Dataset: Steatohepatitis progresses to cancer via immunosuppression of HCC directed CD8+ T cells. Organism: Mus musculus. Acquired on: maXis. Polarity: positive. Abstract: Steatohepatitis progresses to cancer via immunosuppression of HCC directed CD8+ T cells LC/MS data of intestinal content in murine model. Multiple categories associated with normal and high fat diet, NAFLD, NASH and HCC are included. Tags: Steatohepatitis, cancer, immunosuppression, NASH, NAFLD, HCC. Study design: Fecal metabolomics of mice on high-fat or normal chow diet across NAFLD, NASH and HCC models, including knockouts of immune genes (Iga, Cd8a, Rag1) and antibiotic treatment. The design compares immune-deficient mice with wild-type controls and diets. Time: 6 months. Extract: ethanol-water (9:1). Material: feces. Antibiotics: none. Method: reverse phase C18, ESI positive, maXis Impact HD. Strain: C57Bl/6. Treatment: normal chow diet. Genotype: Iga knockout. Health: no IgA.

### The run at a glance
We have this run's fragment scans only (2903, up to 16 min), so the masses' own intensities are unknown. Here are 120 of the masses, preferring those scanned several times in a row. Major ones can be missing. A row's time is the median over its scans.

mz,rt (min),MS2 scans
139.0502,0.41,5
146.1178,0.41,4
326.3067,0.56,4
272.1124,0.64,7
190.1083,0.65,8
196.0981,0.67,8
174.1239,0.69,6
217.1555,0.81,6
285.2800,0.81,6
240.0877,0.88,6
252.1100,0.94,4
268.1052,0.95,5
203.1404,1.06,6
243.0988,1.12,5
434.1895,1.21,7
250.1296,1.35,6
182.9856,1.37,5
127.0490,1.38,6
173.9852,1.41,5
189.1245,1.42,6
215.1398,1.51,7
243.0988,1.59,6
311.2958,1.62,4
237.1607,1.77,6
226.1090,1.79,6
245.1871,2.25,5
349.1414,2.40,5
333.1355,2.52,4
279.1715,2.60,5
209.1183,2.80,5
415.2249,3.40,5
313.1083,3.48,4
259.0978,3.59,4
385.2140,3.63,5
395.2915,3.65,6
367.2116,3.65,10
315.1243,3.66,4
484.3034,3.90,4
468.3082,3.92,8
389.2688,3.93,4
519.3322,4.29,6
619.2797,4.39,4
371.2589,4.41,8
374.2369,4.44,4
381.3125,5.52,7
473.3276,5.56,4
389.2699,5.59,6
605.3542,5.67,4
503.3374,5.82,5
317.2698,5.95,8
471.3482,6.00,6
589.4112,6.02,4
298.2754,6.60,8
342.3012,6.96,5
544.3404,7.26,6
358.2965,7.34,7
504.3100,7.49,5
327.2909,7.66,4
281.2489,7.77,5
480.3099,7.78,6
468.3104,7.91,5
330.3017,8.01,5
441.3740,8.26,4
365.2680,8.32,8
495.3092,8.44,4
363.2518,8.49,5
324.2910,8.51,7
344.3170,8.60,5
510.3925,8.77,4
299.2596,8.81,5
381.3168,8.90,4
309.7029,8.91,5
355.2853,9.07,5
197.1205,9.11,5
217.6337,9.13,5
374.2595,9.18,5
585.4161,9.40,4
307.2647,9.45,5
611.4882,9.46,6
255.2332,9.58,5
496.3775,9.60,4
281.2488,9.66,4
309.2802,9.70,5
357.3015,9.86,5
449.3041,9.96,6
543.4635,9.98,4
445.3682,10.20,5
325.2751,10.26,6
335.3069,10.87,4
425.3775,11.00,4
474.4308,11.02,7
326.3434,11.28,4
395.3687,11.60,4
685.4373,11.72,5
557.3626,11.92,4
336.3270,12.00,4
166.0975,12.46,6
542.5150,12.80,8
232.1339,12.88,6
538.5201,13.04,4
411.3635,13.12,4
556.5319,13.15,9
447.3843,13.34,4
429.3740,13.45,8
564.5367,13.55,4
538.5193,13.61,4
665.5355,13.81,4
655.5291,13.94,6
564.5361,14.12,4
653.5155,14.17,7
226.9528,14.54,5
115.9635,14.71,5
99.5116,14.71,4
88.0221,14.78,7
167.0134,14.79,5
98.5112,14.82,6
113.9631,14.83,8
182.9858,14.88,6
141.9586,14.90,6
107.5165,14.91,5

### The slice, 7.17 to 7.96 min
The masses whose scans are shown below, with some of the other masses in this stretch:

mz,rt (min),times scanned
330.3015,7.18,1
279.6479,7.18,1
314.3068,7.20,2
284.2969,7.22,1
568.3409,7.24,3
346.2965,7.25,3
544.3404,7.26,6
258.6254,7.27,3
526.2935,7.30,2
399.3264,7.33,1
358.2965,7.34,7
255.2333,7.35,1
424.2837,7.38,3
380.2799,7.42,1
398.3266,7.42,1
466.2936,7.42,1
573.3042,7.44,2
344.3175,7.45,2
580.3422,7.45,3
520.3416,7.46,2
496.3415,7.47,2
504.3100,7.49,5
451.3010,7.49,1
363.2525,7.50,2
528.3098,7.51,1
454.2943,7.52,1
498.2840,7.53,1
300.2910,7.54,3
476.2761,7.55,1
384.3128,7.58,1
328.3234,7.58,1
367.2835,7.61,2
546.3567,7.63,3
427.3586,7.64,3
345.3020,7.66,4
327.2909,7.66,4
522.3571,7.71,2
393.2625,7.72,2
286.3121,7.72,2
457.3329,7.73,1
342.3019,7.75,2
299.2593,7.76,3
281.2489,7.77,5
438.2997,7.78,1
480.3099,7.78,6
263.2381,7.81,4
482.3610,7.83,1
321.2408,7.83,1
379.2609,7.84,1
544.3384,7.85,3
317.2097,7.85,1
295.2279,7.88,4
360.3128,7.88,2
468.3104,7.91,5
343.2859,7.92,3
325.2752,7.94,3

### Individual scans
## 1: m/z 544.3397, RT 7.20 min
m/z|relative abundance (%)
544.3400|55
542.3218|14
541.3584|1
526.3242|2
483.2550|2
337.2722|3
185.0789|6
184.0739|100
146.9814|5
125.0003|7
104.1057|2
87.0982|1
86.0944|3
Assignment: A weak lead: LPC 20:4, C28H50NO7P, [M+H]+. Confidence 0.52.
Peaks:
125.0003 C2H6O4P+
184.0739 C5H15NO4P+
544.3400 C28H51NO7P+ precursor

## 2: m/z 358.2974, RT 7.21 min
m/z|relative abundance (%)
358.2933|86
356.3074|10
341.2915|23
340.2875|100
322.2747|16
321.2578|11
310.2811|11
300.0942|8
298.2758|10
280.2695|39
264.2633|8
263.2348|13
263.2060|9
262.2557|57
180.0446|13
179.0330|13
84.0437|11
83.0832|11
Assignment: The ion is C20H40NO4+. This scan alone may not settle the call.

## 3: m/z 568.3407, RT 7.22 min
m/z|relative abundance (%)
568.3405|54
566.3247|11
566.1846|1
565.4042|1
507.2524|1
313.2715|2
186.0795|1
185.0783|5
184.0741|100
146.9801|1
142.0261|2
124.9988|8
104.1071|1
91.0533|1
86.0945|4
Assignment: The ion is C30H51NO7P+. This scan alone may not settle the call.

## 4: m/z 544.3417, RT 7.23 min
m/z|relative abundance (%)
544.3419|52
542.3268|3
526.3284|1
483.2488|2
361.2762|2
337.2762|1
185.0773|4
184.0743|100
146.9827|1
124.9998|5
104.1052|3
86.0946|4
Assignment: The ion is C28H51NO7P+. This scan alone may not settle the call.

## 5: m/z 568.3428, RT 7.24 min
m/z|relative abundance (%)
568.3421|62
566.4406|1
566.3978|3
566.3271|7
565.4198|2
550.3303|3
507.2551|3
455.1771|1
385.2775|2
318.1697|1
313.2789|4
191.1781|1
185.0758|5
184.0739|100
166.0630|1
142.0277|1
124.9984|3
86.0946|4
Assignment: Probably LPC 22:6, C30H50NO7P, as [M+H]+. This scan alone may not settle the call. Confidence 0.70.
Peaks:
184.0739 C5H15NO4P+
568.3421 C30H51NO7P+ precursor

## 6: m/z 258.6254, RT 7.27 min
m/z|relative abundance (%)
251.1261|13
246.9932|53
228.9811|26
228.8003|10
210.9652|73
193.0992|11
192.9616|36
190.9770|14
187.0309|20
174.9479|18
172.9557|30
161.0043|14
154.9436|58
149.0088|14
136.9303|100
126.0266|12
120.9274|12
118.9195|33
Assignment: Likely inorganic or metal-containing ion. Confidence 0.80.

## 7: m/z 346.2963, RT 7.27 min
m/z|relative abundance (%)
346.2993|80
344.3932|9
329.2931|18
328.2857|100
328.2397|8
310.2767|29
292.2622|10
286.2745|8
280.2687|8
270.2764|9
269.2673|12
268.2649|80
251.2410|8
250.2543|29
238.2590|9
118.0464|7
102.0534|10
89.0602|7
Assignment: Losses from the precursor: 3 H2O to 292.2622. Small ions: 89.0602 C4H9O2+.

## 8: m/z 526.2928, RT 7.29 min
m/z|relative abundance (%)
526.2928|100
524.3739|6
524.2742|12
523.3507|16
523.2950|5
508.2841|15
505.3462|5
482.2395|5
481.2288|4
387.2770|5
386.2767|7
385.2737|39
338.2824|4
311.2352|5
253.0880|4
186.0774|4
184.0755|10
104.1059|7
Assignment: The ion is C27H45NO7P+. This scan alone may not settle the call.

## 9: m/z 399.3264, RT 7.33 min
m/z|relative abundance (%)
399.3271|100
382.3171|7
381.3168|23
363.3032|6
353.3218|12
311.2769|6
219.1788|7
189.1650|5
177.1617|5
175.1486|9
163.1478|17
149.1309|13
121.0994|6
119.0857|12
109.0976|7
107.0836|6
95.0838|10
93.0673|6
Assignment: Ion formula probably C27H43O2+.

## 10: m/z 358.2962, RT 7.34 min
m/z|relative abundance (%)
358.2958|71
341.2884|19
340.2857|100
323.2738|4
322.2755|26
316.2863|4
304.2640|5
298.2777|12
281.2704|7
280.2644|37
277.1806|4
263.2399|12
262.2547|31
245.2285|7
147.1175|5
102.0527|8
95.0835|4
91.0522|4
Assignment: Ion formula probably C20H40NO4+. This scan alone may not settle the call.

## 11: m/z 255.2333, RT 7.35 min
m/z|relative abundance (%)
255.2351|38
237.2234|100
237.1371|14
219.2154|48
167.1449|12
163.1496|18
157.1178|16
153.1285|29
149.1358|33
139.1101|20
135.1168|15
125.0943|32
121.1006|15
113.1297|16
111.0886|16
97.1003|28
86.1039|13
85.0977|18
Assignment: The ion is C16H31O2+.

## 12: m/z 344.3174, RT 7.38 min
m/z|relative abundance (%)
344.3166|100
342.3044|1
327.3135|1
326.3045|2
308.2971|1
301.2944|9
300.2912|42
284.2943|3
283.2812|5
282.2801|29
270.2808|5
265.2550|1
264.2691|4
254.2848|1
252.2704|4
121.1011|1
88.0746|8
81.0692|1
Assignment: The ion is C20H42NO3+. This scan alone may not settle the call.

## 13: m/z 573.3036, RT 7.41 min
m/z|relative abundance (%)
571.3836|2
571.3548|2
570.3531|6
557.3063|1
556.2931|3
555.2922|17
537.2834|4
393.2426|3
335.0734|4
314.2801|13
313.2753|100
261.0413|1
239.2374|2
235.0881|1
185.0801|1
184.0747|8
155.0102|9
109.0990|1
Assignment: Ion formula probably C25H50O12P+. This scan alone may not settle the call.

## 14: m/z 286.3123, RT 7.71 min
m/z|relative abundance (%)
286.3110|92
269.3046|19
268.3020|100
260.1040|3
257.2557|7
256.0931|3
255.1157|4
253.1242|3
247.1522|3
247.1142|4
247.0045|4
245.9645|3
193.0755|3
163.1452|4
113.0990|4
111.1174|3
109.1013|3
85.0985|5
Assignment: The ion is C18H40NO+. This scan alone may not settle the call.

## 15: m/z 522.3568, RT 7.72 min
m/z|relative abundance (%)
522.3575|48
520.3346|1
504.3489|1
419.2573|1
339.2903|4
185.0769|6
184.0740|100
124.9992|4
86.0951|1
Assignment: The ion is C26H53NO7P+. This scan alone may not settle the call.

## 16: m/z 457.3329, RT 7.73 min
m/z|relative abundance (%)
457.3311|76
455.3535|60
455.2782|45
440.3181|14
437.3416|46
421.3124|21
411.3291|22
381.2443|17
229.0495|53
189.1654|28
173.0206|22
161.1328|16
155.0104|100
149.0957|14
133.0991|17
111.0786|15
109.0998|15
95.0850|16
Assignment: Ion formula probably C29H45O4+. This scan alone may not settle the call.

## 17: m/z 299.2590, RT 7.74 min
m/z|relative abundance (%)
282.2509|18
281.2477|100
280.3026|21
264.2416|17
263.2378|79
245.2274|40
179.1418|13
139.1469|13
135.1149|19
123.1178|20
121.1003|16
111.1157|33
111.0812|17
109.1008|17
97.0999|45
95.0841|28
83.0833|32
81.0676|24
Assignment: The ion is C18H35O3+. This scan alone may not settle the call.

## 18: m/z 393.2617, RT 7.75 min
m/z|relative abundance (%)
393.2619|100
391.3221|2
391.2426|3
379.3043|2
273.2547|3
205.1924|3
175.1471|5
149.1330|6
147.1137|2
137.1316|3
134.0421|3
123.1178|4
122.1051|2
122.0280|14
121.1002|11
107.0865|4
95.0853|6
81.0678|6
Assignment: Small ions: 137.1316 C10H17+, 95.0853 C7H11+.

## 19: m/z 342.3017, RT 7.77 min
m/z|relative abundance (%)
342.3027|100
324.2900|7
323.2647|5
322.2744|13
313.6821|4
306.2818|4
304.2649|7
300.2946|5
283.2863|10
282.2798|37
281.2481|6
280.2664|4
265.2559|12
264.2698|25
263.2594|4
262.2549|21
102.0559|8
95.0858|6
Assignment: Losses from the precursor: H2O to 324.2900, C2H4O2 to 282.2798. Small ions: 95.0858 C7H11+.

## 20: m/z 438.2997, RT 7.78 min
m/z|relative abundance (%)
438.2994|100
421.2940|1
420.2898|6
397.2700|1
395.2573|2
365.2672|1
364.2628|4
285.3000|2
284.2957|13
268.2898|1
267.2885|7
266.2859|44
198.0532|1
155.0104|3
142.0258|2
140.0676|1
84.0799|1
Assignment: The ion is C21H45NO6P+. This scan alone may not settle the call.

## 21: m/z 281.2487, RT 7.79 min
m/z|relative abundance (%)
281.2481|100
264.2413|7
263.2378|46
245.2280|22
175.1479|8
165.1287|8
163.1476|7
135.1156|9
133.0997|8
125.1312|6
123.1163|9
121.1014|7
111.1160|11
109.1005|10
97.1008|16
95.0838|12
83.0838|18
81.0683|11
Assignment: The ion is C18H33O2+. This scan alone may not settle the call.

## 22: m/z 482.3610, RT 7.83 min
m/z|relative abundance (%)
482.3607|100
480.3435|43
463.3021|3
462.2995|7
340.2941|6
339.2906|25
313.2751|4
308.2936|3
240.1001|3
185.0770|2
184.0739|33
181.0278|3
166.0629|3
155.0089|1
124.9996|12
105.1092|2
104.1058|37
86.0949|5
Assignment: The ion is C24H53NO6P+. This scan alone may not settle the call.

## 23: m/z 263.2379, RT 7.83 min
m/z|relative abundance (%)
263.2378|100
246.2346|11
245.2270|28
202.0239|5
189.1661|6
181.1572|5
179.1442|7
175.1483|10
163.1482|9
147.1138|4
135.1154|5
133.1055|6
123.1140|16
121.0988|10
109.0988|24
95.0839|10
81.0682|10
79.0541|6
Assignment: The ion is C18H31O+. This scan alone may not settle the call.

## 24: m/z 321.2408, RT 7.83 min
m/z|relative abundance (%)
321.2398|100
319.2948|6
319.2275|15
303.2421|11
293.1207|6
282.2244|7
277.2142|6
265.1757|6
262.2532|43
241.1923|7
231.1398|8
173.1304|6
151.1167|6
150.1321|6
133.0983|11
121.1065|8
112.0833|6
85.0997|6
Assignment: The ion is C18H34NaO3+. This ion alone may not settle the call.

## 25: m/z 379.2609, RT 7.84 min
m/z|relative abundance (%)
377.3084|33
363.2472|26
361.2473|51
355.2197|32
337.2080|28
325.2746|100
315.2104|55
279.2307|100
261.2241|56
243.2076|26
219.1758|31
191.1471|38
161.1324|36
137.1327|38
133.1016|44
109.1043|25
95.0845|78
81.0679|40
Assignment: Losses from the precursor: H2O to 361.2473. Small ions: 161.1324 C12H17+, 137.1327 C10H17+, 133.1016 C10H13+.

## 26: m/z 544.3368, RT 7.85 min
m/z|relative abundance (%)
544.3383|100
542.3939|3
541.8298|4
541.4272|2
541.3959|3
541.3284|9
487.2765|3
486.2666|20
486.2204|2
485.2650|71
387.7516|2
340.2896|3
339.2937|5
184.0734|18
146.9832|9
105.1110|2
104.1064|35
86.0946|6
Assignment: A weak lead: LPC 18:1, C26H52NO7P, [M+Na]+. This scan alone may not settle the call. Confidence 0.58.
Peaks:
104.1064 C5H14NO+
146.9832 C4H4O4P+
485.2650 C23H43NaO7P+ (C3H9N lost)
544.3383 C26H52NNaO7P+ precursor

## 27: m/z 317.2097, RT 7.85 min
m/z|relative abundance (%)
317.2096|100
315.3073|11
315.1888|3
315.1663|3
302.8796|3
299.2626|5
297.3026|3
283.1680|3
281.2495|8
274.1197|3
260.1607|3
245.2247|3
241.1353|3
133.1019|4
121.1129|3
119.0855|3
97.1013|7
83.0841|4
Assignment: The ion is C18H30NaO3+. This ion alone may not settle the call.

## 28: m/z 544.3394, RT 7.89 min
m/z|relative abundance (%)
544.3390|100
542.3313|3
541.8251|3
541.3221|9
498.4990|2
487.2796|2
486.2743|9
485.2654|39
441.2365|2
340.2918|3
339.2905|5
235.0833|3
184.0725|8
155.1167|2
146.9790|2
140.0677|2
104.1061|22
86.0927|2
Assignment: The ion is C26H52NNaO7P+.

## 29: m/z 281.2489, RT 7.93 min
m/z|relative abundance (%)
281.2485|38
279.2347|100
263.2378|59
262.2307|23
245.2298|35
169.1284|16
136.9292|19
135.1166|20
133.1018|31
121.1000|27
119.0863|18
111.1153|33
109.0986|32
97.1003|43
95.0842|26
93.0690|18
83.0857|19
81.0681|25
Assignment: The ion is C18H33O2+.

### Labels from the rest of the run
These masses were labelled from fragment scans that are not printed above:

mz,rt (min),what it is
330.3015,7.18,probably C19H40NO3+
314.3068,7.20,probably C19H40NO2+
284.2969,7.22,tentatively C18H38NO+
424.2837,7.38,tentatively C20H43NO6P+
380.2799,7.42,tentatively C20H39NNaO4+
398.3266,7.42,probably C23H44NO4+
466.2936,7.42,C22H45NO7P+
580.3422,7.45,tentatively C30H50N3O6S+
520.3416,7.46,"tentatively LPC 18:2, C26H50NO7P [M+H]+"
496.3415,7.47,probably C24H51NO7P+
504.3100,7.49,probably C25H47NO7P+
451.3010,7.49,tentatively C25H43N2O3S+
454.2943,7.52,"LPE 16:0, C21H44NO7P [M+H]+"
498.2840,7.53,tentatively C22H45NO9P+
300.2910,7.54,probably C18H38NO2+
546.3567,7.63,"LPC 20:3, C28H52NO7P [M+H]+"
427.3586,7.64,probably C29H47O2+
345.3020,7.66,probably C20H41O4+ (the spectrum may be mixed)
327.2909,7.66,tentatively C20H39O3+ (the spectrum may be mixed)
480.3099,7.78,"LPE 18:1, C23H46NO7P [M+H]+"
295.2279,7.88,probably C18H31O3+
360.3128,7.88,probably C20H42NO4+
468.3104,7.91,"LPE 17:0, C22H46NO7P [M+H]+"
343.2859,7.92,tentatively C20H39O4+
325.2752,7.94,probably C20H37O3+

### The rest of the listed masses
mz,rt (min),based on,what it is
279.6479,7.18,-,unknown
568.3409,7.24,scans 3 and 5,"likely LPC 22:6, C30H50NO7P [M+H]+"
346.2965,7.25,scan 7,unknown
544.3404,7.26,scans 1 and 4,"tentatively LPC 20:4, C28H50NO7P [M+H]+"
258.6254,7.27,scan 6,probably an inorganic or metal-containing ion
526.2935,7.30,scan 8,probably C27H45NO7P+
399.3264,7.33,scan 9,tentatively C27H43O2+
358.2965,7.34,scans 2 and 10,probably C20H40NO4+
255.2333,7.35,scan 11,probably C16H31O2+
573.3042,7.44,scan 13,tentatively C25H50O12P+
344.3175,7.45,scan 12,probably C20H42NO3+
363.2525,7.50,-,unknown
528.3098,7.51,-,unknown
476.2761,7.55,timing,probably [M+Na]+ of the molecule that gives 454.2943 (LPE 16:0)
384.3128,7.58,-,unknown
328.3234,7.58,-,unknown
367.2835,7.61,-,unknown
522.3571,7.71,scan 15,probably C26H53NO7P+
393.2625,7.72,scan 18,unknown
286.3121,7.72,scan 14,probably C18H40NO+
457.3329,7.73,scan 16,tentatively C29H45O4+
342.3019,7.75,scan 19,unknown
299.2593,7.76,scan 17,probably C18H35O3+
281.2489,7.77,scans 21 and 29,probably C18H33O2+
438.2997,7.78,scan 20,probably C21H45NO6P+
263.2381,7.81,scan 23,probably C18H31O+
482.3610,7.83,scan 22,probably C24H53NO6P+
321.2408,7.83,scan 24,probably C18H34NaO3+
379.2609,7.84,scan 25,unknown
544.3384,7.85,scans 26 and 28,"tentatively LPC 18:1, C26H52NO7P [M+Na]+"
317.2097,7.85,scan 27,probably C18H30NaO3+

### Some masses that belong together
- At 7.52 min, 2 masses probably come from one molecule, LPE 16:0 (C21H44NO7P): 454.2943 [M+H]+ and 476.2761 [M+Na]+.